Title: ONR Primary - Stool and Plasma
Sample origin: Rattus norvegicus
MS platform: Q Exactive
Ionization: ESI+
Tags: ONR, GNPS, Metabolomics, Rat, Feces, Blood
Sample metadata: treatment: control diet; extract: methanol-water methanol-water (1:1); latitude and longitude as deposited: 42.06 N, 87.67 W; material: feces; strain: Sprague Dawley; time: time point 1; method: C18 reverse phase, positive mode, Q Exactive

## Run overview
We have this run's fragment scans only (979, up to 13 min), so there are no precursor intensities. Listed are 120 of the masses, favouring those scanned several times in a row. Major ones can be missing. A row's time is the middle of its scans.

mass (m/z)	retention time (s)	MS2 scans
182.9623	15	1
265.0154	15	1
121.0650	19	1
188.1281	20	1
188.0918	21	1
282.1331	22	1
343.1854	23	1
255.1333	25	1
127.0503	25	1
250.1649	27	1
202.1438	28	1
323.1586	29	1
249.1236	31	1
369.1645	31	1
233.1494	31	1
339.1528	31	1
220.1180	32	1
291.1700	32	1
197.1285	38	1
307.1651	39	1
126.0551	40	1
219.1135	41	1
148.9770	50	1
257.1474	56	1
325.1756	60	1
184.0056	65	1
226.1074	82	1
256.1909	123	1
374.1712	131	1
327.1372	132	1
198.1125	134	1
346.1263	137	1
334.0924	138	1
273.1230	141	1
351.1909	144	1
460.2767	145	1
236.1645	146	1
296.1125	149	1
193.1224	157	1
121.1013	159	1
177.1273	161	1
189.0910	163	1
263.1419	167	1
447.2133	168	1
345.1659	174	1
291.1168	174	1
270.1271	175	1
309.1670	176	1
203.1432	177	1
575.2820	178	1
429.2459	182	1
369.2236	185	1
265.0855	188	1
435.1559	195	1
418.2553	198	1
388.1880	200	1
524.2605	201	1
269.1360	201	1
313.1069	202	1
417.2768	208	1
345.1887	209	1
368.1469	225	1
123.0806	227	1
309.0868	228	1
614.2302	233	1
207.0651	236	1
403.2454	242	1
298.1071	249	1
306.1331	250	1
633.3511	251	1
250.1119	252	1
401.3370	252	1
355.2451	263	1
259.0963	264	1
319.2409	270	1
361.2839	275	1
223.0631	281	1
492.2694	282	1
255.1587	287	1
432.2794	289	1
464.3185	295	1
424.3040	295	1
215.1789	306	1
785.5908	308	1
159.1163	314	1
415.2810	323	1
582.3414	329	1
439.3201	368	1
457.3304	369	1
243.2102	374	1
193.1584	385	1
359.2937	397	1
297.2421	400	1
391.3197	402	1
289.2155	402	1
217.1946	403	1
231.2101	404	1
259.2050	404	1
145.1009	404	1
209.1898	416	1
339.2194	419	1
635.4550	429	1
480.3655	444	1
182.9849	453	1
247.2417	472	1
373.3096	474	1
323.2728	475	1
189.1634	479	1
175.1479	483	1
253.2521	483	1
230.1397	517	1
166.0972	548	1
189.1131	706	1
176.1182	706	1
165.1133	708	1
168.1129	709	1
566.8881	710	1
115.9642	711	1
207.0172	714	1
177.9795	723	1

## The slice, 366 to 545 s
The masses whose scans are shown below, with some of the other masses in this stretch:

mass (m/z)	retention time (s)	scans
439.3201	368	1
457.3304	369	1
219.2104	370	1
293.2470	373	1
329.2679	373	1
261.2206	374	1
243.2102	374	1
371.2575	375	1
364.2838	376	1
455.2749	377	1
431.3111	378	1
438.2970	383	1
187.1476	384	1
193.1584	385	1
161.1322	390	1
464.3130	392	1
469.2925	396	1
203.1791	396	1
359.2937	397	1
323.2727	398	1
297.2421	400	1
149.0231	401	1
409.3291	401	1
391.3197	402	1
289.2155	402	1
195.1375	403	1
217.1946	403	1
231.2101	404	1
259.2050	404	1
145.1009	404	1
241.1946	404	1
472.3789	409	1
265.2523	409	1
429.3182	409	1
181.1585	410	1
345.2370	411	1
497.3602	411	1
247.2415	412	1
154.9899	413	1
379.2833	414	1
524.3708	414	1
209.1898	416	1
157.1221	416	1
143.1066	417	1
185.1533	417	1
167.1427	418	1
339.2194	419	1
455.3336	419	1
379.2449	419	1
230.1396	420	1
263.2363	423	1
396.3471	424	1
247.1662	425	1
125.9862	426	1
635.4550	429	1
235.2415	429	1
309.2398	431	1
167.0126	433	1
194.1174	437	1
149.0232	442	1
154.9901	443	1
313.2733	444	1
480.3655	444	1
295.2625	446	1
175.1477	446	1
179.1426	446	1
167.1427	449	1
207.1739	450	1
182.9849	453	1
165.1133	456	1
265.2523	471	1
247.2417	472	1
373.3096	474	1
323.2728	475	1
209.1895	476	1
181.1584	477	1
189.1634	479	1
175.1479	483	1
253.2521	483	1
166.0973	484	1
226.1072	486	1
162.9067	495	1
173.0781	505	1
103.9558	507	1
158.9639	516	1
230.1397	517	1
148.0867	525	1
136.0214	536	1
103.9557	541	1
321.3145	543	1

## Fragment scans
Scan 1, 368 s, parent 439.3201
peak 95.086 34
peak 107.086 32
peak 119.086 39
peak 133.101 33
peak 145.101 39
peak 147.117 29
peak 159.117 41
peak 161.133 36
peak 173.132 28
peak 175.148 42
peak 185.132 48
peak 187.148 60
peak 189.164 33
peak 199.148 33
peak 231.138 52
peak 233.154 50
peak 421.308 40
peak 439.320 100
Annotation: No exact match. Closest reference: 3-Hydroxy-11-ursen-28,13-olide, CC1CCC23CCC4(C)C5(C)CCC6C(C)(C)C(O)CCC6(C)C5C=CC4(OC2=O)C3C1C ([M+H]+ 455.3520), shifted by -16.0313 (-CH4). Formula C29H42O3, [M+H]+. Treat the relationship as a lead only.
Peak assignments:
  439.320 C29H43O3+ precursor
  231.138 C15H19O2+
  199.148 C15H19+
  189.164 C14H21+
  187.148 C14H19+
  185.132 C14H17+
  175.148 C13H19+
  173.132 C13H17+
  161.133 C12H17+
  159.117 C12H15+
  147.117 C11H15+
  145.101 C11H13+
  133.101 C10H13+
  119.086 C9H11+
  107.086 C8H11+
  95.086 C7H11+

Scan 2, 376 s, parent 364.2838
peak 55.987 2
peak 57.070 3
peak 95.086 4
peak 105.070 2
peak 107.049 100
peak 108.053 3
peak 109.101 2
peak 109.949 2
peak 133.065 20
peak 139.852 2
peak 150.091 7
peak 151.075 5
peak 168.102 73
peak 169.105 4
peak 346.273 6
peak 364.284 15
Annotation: C22H38NO3+; most likely C22H37NO3 as [M+H]+. No structure assigned. Class: Benzene and substituted derivatives.
Peak assignments:
  364.284 C22H38NO3+ precursor
  168.102 C9H14NO2+
  151.075 C9H11O2+
  150.091 C9H12NO+
  133.065 C9H9O+
  107.049 C7H7O+
  95.086 C7H11+
Chance of each structure for C22H37NO3 [M+H]+:
  CCCCCCCCCCCCC(=O)NC(CO)Cc1ccc(O)cc1 (in silico), p=0.23
  none of these, p=0.77

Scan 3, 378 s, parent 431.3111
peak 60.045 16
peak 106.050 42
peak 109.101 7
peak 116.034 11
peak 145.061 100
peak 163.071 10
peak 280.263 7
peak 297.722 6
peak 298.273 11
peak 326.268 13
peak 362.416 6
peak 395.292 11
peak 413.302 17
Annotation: C22H43N2O6+; most likely C22H42N2O6 as [M+H]+. No structure assigned. Class: Carboxylic acids and derivatives.
Peak assignments:
  413.302 C22H41N2O5+ (H2O lost)
  395.292 C22H39N2O4+ (2 H2O lost)
  280.263 C18H34NO+
  163.071 C5H11N2O4+
  145.061 C5H9N2O3+
  116.034 C4H6NO3+
  109.101 C8H13+
  106.050 C3H8NO3+
  60.045 C2H6NO+

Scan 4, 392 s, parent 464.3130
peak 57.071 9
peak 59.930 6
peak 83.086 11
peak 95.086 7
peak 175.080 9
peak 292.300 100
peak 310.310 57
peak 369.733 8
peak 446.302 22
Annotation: [M+H]+ of LPE O-18:2, C23H46NO6P.
Peak assignments:
  310.310 C20H40NO+
  292.300 C20H38N+
  95.086 C7H11+
  83.086 C6H11+
  57.071 C4H9+

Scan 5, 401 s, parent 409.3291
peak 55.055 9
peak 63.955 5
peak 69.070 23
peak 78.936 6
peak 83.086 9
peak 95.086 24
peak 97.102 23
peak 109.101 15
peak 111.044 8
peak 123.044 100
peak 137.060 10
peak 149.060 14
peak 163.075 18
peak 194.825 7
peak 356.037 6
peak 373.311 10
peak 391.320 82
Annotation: C25H45O4+; most likely C25H44O4 as [M+H]+. No structure assigned. Class: Fatty Acyls.
Peak assignments:
  391.320 C25H43O3+ (H2O lost)
  373.311 C25H41O2+ (2 H2O lost)
  163.075 C10H11O2+
  149.060 C9H9O2+
  137.060 C8H9O2+
  123.044 C7H7O2+
  111.044 C6H7O2+
  109.101 C8H13+
  97.102 C7H13+
  95.086 C7H11+
  83.086 C6H11+
  69.070 C5H9+
  55.055 C4H7+

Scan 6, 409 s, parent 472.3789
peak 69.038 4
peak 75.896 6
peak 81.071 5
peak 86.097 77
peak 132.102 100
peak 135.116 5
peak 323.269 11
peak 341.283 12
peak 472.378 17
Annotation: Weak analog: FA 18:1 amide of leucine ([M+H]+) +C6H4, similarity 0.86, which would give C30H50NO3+. Ranked ion formulas (unconfirmed): C30H50NO3+, score 0.59. The first would be C30H49NO3 as [M+H]+. If C30H50NO3+: fragments: 341.283 C24H37O+, 135.116 C10H15+, 132.102 C6H14NO2+, 86.097 C5H12N+, 81.071 C6H9+.

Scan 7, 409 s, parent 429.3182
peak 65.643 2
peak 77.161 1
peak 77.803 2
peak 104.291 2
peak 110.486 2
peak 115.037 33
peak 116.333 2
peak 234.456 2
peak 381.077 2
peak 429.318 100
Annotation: Ion formula probably C22H46NaO6+. This scan alone may not settle the call.
Peak assignments:
  429.318 C22H46NaO6+ precursor
  115.037 C3H8NaO3+

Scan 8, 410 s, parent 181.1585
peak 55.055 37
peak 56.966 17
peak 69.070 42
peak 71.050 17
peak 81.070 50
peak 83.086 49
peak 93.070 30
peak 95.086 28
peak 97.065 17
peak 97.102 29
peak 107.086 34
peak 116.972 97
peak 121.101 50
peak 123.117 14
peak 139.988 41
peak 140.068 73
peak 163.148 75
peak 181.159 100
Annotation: Ion formula C12H21O+; adduct and structure open.
Peak assignments:
  181.159 C12H21O+ precursor
  163.148 C12H19+ (H2O lost)
  123.117 C9H15+ (C3H6O lost)
  121.101 C9H13+ (C3H8O lost)
  107.086 C8H11+ (C4H10O lost)
  97.102 C7H13+ (C5H8O lost)
  97.065 C6H9O+ (C6H12 lost)
  95.086 C7H11+ (C5H10O lost)
  93.070 C7H9+ (C5H12O lost)
  83.086 C6H11+ (C6H10O lost)
  81.070 C6H9+
  71.050 C4H7O+
  69.070 C5H9+
  55.055 C4H7+

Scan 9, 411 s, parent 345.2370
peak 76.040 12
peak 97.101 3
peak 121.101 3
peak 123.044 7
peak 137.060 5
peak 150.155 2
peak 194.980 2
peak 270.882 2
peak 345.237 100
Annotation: By mass alone: 121.101 C9H13+, 97.101 C7H13+, 76.040 C2H6NO2+.

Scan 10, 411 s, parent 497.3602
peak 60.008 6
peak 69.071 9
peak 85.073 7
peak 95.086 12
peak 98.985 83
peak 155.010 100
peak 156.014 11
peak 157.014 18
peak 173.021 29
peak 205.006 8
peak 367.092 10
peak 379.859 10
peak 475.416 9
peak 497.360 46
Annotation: Ion formula probably C25H54O7P+.
Peak assignments:
  497.360 C25H54O7P+ precursor
  173.021 C3H10O6P+
  155.010 C3H8O5P+
  98.985 H4O4P+
  95.086 C7H11+
  69.071 C5H9+
Chance of each structure for C25H53O7P [M+H]+:
  CCCCCCCCCCCCCCCCCCCCC(O)COCC(O)COP(=O)(O)O (in silico), p=0.11
  CCCCCCCCCCCCCCCCCCCCC(O)COP(=O)(O)OCC(O)CO (in silico), p=0.03
  none of these, p=0.86

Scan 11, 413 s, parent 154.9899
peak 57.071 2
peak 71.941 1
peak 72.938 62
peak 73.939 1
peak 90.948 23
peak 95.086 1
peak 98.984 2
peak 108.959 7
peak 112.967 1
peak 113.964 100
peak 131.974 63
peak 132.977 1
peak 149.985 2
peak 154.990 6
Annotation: Reads as inorganic or metal-containing ion.

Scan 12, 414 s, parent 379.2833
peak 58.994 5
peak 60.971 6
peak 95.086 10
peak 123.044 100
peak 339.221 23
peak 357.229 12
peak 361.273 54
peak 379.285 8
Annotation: Ion formula C23H39O4+; adduct and structure open.
Peak assignments:
  379.285 C23H39O4+ precursor
  361.273 C23H37O3+ (H2O lost)
  123.044 C7H7O2+
  95.086 C7H11+

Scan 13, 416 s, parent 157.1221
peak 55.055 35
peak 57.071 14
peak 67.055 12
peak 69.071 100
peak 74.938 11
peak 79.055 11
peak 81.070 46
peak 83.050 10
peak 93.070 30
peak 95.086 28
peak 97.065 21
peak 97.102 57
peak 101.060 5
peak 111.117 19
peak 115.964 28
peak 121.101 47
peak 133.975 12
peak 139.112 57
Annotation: Tentatively Delta-nonalactone, CCCCC1CCCC(=O)O1 or a related isomer (C9H16O2, [M+H]+). Class: Lactones.
Peak assignments:
  139.112 C9H15O+ (H2O lost)
  121.101 C9H13+ (2 H2O lost)
  111.117 C8H15+ (CH2O2 lost)
  101.060 C5H9O2+ (C4H8 lost)
  97.102 C7H13+ (C2H4O2 lost)
  97.065 C6H9O+ (C3H8O lost)
  95.086 C7H11+ (C2H6O2 lost)
  93.070 C7H9+
  83.050 C5H7O+ (C4H10O lost)
  81.070 C6H9+ (C3H8O2 lost)
  79.055 C6H7+
  69.071 C5H9+ (C4H8O2 lost)
  67.055 C5H7+ (C4H10O2 lost)
  57.071 C4H9+
  55.055 C4H7+
Chance of each structure for C9H16O2 [M+H]+:
  Delta-nonalactone, CCCCC1CCCC(=O)O1, p=0.28
  -Nonanolactone, CCCCCC1CCC(=O)O1, p=0.14
  3-Methyl-4-octanolide, CCCCC1OC(=O)CC1C, p=0.05
  4-Hydroxynonenal, CCCCCC(O)C=CC=O, p=0.03
  none of these, p=0.50

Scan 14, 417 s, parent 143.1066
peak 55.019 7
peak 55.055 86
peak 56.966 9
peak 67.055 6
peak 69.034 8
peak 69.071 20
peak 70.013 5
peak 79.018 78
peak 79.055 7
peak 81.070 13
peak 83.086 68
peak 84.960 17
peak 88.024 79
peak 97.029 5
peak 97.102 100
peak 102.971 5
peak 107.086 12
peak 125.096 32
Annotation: C8H15O2+; most likely C8H14O2 as [M+H]+. No structure assigned.
Peak assignments:
  125.096 C8H13O+ (H2O lost)
  107.086 C8H11+ (2 H2O lost)
  97.102 C7H13+ (CH2O2 lost)
  83.086 C6H11+ (C2H4O2 lost)
  81.070 C6H9+ (C2H6O2 lost)
  79.055 C6H7+
  69.071 C5H9+ (C3H6O2 lost)
  69.034 C4H5O+ (C4H10O lost)
  67.055 C5H7+ (C3H8O2 lost)
  55.055 C4H7+ (C4H8O2 lost)
  55.019 C3H3O+ (C5H12O lost)

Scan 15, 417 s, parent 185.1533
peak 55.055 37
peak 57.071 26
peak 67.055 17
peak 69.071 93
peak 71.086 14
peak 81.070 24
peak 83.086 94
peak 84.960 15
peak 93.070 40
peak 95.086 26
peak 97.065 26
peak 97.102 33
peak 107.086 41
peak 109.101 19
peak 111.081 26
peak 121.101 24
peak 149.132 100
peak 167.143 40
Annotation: [M+H]+ of C11H20O2; probably delta-Undecalactone, CCCCCCC1CCCC(=O)O1 or a near isomer.
Peak assignments:
  167.143 C11H19O+ (H2O lost)
  149.132 C11H17+ (2 H2O lost)
  121.101 C9H13+
  111.081 C7H11O+ (C4H10O lost)
  109.101 C8H13+ (C3H8O2 lost)
  107.086 C8H11+
  97.102 C7H13+ (C4H8O2 lost)
  97.065 C6H9O+ (C5H12O lost)
  95.086 C7H11+ (C4H10O2 lost)
  93.070 C7H9+
  83.086 C6H11+
  81.070 C6H9+
  71.086 C5H11+
  69.071 C5H9+
  67.055 C5H7+
  57.071 C4H9+
  55.055 C4H7+
Chance of each structure:
  delta-Undecalactone, CCCCCCC1CCCC(=O)O1 as [M+H]+, p=0.31
  11-hydroxyundecanoic acid, O=C(O)CCCCCCCCCCO as [M+H-H2O]+, p=0.06
  CCCCCCC1(C)CCC(=O)O1 as [M+H]+, p=0.04
  none of these, p=0.59

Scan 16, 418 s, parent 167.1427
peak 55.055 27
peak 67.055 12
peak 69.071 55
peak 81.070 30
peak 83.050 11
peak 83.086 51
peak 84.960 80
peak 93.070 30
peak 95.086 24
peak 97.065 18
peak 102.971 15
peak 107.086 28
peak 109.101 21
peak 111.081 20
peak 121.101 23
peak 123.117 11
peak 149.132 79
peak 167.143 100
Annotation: Comes out with scan 15, and together they fit one molecule, C11H20O2, as [M+H]+ there and [M+H-H2O]+ here. So this ion is probably C11H19O+.
Peak assignments:
  167.143 C11H19O+ precursor
  149.132 C11H17+ (H2O lost)
  123.117 C9H15+ (C2H4O lost)
  121.101 C9H13+ (C2H6O lost)
  111.081 C7H11O+ (C4H8 lost)
  109.101 C8H13+ (C3H6O lost)
  107.086 C8H11+ (C3H8O lost)
  97.065 C6H9O+ (C5H10 lost)
  95.086 C7H11+ (C4H8O lost)
  93.070 C7H9+ (C4H10O lost)
  83.086 C6H11+ (C5H8O lost)
  83.050 C5H7O+ (C6H12 lost)
  81.070 C6H9+ (C5H10O lost)
  69.071 C5H9+ (C6H10O lost)
  67.055 C5H7+
  55.055 C4H7+

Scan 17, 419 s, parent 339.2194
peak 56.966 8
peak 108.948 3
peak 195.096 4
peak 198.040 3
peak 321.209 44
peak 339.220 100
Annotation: Ranked ion formulas (unconfirmed): C19H32ClN2O+, score 0.13. Losses from the precursor: H2O to 321.209.

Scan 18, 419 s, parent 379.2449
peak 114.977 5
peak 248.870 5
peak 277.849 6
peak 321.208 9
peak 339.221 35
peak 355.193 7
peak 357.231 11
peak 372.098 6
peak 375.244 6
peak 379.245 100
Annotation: Ion formula C20H36NaO5+; adduct and structure open. This ion alone may not settle the call.

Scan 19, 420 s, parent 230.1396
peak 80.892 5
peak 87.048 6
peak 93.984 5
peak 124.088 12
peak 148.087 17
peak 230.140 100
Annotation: Ion formula probably C12H16N5+.
Peak assignments:
  230.140 C12H16N5+ precursor
  148.087 C8H10N3+ (C4H6N2 lost)
  124.088 C6H10N3+

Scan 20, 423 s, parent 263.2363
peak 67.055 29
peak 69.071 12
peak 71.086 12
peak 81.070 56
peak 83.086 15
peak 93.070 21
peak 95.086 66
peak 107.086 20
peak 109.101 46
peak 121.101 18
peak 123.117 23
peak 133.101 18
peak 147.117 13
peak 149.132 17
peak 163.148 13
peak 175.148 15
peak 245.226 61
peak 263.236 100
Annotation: Ion formula C18H31O+; adduct and structure open. Class: Fatty Acyls.
Peak assignments:
  263.236 C18H31O+ precursor
  245.226 C18H29+ (H2O lost)
  175.148 C13H19+ (C5H12O lost)
  163.148 C12H19+
  149.132 C11H17+
  147.117 C11H15+
  133.101 C10H13+
  123.117 C9H15+
  121.101 C9H13+
  109.101 C8H13+
  107.086 C8H11+
  95.086 C7H11+
  93.070 C7H9+
  83.086 C6H11+
  81.070 C6H9+
  71.086 C5H11+
  69.071 C5H9+
  67.055 C5H7+

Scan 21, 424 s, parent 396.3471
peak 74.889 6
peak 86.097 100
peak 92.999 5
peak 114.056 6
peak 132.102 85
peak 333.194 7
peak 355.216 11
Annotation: Ion formula C24H46NO3+; adduct and structure open. Class: Carboxylic acids and derivatives.
Peak assignments:
  132.102 C6H14NO2+
  114.056 C5H8NO2+
  86.097 C5H12N+

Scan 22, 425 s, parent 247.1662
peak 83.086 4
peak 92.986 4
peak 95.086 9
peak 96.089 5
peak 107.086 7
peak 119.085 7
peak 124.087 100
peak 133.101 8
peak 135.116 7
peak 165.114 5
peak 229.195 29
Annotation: Ion formula C12H19N6+; adduct and structure open. This scan alone may not settle the call.
Peak assignments:
  165.114 C8H13N4+ (C4H6N2 lost)
  124.087 C6H10N3+
  107.086 C8H11+
  95.086 C7H11+
  83.086 C6H11+

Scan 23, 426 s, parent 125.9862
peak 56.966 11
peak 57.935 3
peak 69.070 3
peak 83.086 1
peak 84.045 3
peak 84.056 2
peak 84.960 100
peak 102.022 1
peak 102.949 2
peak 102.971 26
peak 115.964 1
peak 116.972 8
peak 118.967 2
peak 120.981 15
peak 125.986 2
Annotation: Reads as inorganic or metal-containing ion.

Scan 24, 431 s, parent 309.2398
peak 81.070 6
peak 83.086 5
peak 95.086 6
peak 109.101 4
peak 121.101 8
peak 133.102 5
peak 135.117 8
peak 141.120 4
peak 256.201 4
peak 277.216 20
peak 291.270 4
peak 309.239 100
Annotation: By mass alone: 109.101 C8H13+, 95.086 C7H11+, 83.086 C6H11+, 81.070 C6H9+.

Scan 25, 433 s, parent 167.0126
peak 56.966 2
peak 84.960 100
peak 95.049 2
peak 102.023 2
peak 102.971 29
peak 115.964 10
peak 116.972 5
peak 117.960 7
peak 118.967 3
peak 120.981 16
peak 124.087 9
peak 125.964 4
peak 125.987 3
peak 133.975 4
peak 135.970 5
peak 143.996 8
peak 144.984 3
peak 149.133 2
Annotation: Reads as inorganic or metal-containing ion.

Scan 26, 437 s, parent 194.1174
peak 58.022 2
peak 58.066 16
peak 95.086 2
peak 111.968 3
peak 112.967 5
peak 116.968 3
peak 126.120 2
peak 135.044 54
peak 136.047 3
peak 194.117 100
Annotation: Tentatively (4-carboxyphenyl)methyl-trimethylazanium, C[N+](C)(C)Cc1ccc(C(=O)O)cc1 (C11H16NO2, [M]+).
Peak assignments:
  194.117 C11H16NO2+ precursor
  135.044 C8H7O2+ (C3H9N lost)
  95.086 C7H11+ (C4H5NO2 lost)
  58.066 C3H8N+
Chance of each structure for C11H16NO2 [M]+:
  (4-carboxyphenyl)methyl-trimethylazanium, C[N+](C)(C)Cc1ccc(C(=O)O)cc1, p=0.56
  (3-carboxyphenyl)methyl-trimethylazanium, C[N+](C)(C)Cc1cccc(C(=O)O)c1, p=0.06
  none of these, p=0.38

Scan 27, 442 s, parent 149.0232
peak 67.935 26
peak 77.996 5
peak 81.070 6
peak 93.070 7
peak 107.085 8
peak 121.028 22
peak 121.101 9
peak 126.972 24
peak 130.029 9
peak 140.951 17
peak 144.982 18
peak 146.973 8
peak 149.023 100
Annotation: Ion formula C8H5O3+; adduct and structure open. This scan alone may not settle the call.

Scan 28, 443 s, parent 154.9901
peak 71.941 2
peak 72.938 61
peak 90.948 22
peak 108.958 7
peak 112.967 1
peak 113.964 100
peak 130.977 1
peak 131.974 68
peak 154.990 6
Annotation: Reads as inorganic or metal-containing ion.

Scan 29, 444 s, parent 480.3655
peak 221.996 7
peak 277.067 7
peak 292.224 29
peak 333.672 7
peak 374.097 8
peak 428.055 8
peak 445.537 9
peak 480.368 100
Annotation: Ion formula probably C26H51NNaO5+. This scan alone may not settle the call.

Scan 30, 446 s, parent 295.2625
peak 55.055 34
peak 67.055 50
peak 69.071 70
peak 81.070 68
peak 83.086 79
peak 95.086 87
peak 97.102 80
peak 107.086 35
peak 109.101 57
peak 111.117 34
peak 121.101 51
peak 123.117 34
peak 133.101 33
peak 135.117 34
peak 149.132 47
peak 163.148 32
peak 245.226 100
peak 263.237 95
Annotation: A weak lead: FA 18:1;O methyl ester, C19H36O3, [M+H-H2O]+.
Peak assignments:
  263.237 C18H31O+ (CH4O lost)
  245.226 C18H29+
  163.148 C12H19+
  149.132 C11H17+
  135.117 C10H15+
  133.101 C10H13+
  123.117 C9H15+
  121.101 C9H13+
  111.117 C8H15+
  109.101 C8H13+
  107.086 C8H11+
  97.102 C7H13+
  95.086 C7H11+
  83.086 C6H11+
  81.070 C6H9+
  69.071 C5H9+
  67.055 C5H7+
  55.055 C4H7+

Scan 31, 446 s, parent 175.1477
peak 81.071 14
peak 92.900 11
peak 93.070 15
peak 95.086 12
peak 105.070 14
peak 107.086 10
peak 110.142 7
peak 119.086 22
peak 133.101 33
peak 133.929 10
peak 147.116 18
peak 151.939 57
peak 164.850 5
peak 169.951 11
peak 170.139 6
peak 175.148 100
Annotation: Ion formula C13H19+; adduct and structure open.
Peak assignments:
  175.148 C13H19+ precursor
  147.116 C11H15+ (C2H4 lost)
  133.101 C10H13+ (C3H6 lost)
  119.086 C9H11+ (C4H8 lost)
  107.086 C8H11+ (C5H8 lost)
  105.070 C8H9+ (C5H10 lost)
  95.086 C7H11+ (C6H8 lost)
  93.070 C7H9+ (C6H10 lost)
  81.071 C6H9+ (C7H10 lost)

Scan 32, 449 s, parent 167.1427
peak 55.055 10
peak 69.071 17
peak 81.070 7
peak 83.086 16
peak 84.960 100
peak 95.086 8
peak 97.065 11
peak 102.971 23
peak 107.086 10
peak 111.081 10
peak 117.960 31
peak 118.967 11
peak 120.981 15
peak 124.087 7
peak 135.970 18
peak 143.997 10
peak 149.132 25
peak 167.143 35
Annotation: Ion formula C11H19O+; adduct and structure open. Some main peaks are unassigned, so the spectrum may be mixed.

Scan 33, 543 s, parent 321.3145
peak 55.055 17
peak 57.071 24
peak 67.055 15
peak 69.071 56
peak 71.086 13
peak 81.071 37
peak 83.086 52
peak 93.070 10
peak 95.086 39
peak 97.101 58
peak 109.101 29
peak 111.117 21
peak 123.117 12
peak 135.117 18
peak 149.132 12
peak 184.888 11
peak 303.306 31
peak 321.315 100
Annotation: Ion formula C22H41O+; adduct and structure open.
Peak assignments:
  321.315 C22H41O+ precursor
  303.306 C22H39+ (H2O lost)
  149.132 C11H17+
  135.117 C10H15+
  123.117 C9H15+
  111.117 C8H15+
  109.101 C8H13+
  97.101 C7H13+
  95.086 C7H11+
  93.070 C7H9+
  83.086 C6H11+
  81.071 C6H9+
  71.086 C5H11+
  69.071 C5H9+
  67.055 C5H7+
  57.071 C4H9+
  55.055 C4H7+

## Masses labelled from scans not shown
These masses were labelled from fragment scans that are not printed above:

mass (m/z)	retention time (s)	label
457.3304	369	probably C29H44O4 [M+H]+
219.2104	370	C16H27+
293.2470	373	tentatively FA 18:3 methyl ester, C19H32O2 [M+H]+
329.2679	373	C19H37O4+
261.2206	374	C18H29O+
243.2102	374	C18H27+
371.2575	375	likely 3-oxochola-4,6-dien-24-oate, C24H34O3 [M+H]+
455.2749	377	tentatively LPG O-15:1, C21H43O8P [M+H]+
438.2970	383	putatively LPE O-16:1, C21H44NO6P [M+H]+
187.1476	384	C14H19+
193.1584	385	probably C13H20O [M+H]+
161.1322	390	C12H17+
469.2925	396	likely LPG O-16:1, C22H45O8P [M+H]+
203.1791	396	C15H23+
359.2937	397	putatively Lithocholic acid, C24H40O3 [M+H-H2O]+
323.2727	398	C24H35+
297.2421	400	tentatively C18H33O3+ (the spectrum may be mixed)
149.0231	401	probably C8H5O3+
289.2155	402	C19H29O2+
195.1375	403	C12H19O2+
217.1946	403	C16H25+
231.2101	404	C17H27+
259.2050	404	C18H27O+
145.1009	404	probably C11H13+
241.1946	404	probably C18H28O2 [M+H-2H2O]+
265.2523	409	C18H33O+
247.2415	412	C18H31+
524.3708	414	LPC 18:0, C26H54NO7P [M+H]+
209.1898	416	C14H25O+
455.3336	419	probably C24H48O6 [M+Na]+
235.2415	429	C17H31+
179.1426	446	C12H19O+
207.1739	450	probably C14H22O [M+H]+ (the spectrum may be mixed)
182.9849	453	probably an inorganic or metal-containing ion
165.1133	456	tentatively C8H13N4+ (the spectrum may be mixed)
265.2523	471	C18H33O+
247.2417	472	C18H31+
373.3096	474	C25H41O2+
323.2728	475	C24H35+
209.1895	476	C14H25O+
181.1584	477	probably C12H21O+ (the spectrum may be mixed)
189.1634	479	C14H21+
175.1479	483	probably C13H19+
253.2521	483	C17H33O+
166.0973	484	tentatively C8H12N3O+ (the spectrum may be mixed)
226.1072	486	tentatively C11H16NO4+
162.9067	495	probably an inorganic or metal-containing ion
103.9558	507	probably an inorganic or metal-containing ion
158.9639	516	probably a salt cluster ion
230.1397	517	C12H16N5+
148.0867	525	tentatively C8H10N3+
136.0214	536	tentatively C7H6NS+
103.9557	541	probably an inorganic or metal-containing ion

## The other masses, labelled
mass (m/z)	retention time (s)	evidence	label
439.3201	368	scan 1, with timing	probably [M+H-H2O]+ of the molecule that gives 457.3304 (C29H44O4)
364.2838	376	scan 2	probably C22H37NO3 [M+H]+
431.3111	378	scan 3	probably C22H42N2O6 [M+H]+
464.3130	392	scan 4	LPE O-18:2, C23H46NO6P [M+H]+
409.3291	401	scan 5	probably C25H44O4 [M+H]+
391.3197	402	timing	probably [M+H-H2O]+ of the molecule that gives 409.3291 (C25H44O4)
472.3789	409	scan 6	not assigned
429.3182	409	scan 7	tentatively C22H46NaO6+
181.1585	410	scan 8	C12H21O+
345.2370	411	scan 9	not assigned
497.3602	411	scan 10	tentatively C25H54O7P+
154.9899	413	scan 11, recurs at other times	probably an inorganic or metal-containing ion (perhaps background, or a peak's tail)
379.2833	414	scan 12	C23H39O4+
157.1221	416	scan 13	tentatively Delta-nonalactone or an isomer, C9H16O2 [M+H]+
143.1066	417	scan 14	probably C8H14O2 [M+H]+
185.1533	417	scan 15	likely delta-Undecalactone or an isomer, C11H20O2 [M+H]+
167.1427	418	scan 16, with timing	probably [M+H-H2O]+ of the molecule that gives 185.1533 (likely delta-Undecalactone or an isomer)
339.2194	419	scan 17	not assigned
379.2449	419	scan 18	probably C20H36NaO5+
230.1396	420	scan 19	tentatively C12H16N5+
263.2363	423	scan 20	C18H31O+
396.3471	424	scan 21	C24H46NO3+
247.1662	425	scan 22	probably C12H19N6+
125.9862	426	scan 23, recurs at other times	probably an inorganic or metal-containing ion (perhaps background, or a peak's tail)
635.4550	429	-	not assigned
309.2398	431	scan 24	not assigned
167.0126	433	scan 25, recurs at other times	probably an inorganic or metal-containing ion (perhaps background, or a peak's tail)
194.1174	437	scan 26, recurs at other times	tentatively (4-carboxyphenyl)methyl-trimethylazanium, C11H16NO2 [M]+, usually a lab contaminant (perhaps background, or a peak's tail)
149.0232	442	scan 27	probably C8H5O3+
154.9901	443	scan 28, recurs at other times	probably an inorganic or metal-containing ion (perhaps background, or a peak's tail)
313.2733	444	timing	probably [M+H]+ of the molecule that gives 295.2625 (tentatively FA 18:1;O methyl ester)
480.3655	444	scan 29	tentatively C26H51NNaO5+
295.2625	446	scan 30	tentatively FA 18:1;O methyl ester, C19H36O3 [M+H-H2O]+
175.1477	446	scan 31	C13H19+
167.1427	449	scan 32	probably C11H19O+ (the spectrum may be mixed)
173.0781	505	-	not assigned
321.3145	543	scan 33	C22H41O+

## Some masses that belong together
- At 369 s, 2 masses probably come from one molecule, C29H44O4: 457.3304 [M+H]+ and 439.3201 [M+H-H2O]+.
- At 401 s, 2 masses probably come from one molecule, C25H44O4: 409.3291 [M+H]+ and 391.3197 [M+H-H2O]+.
- At 417 s, 2 masses probably come from one molecule, likely delta-Undecalactone or an isomer (C11H20O2): 185.1533 [M+H]+ and 167.1427 [M+H-H2O]+.
- At 446 s, 2 masses probably come from one molecule, tentatively FA 18:1;O methyl ester (C19H36O3): 295.2625 [M+H-H2O]+ and 313.2733 [M+H]+.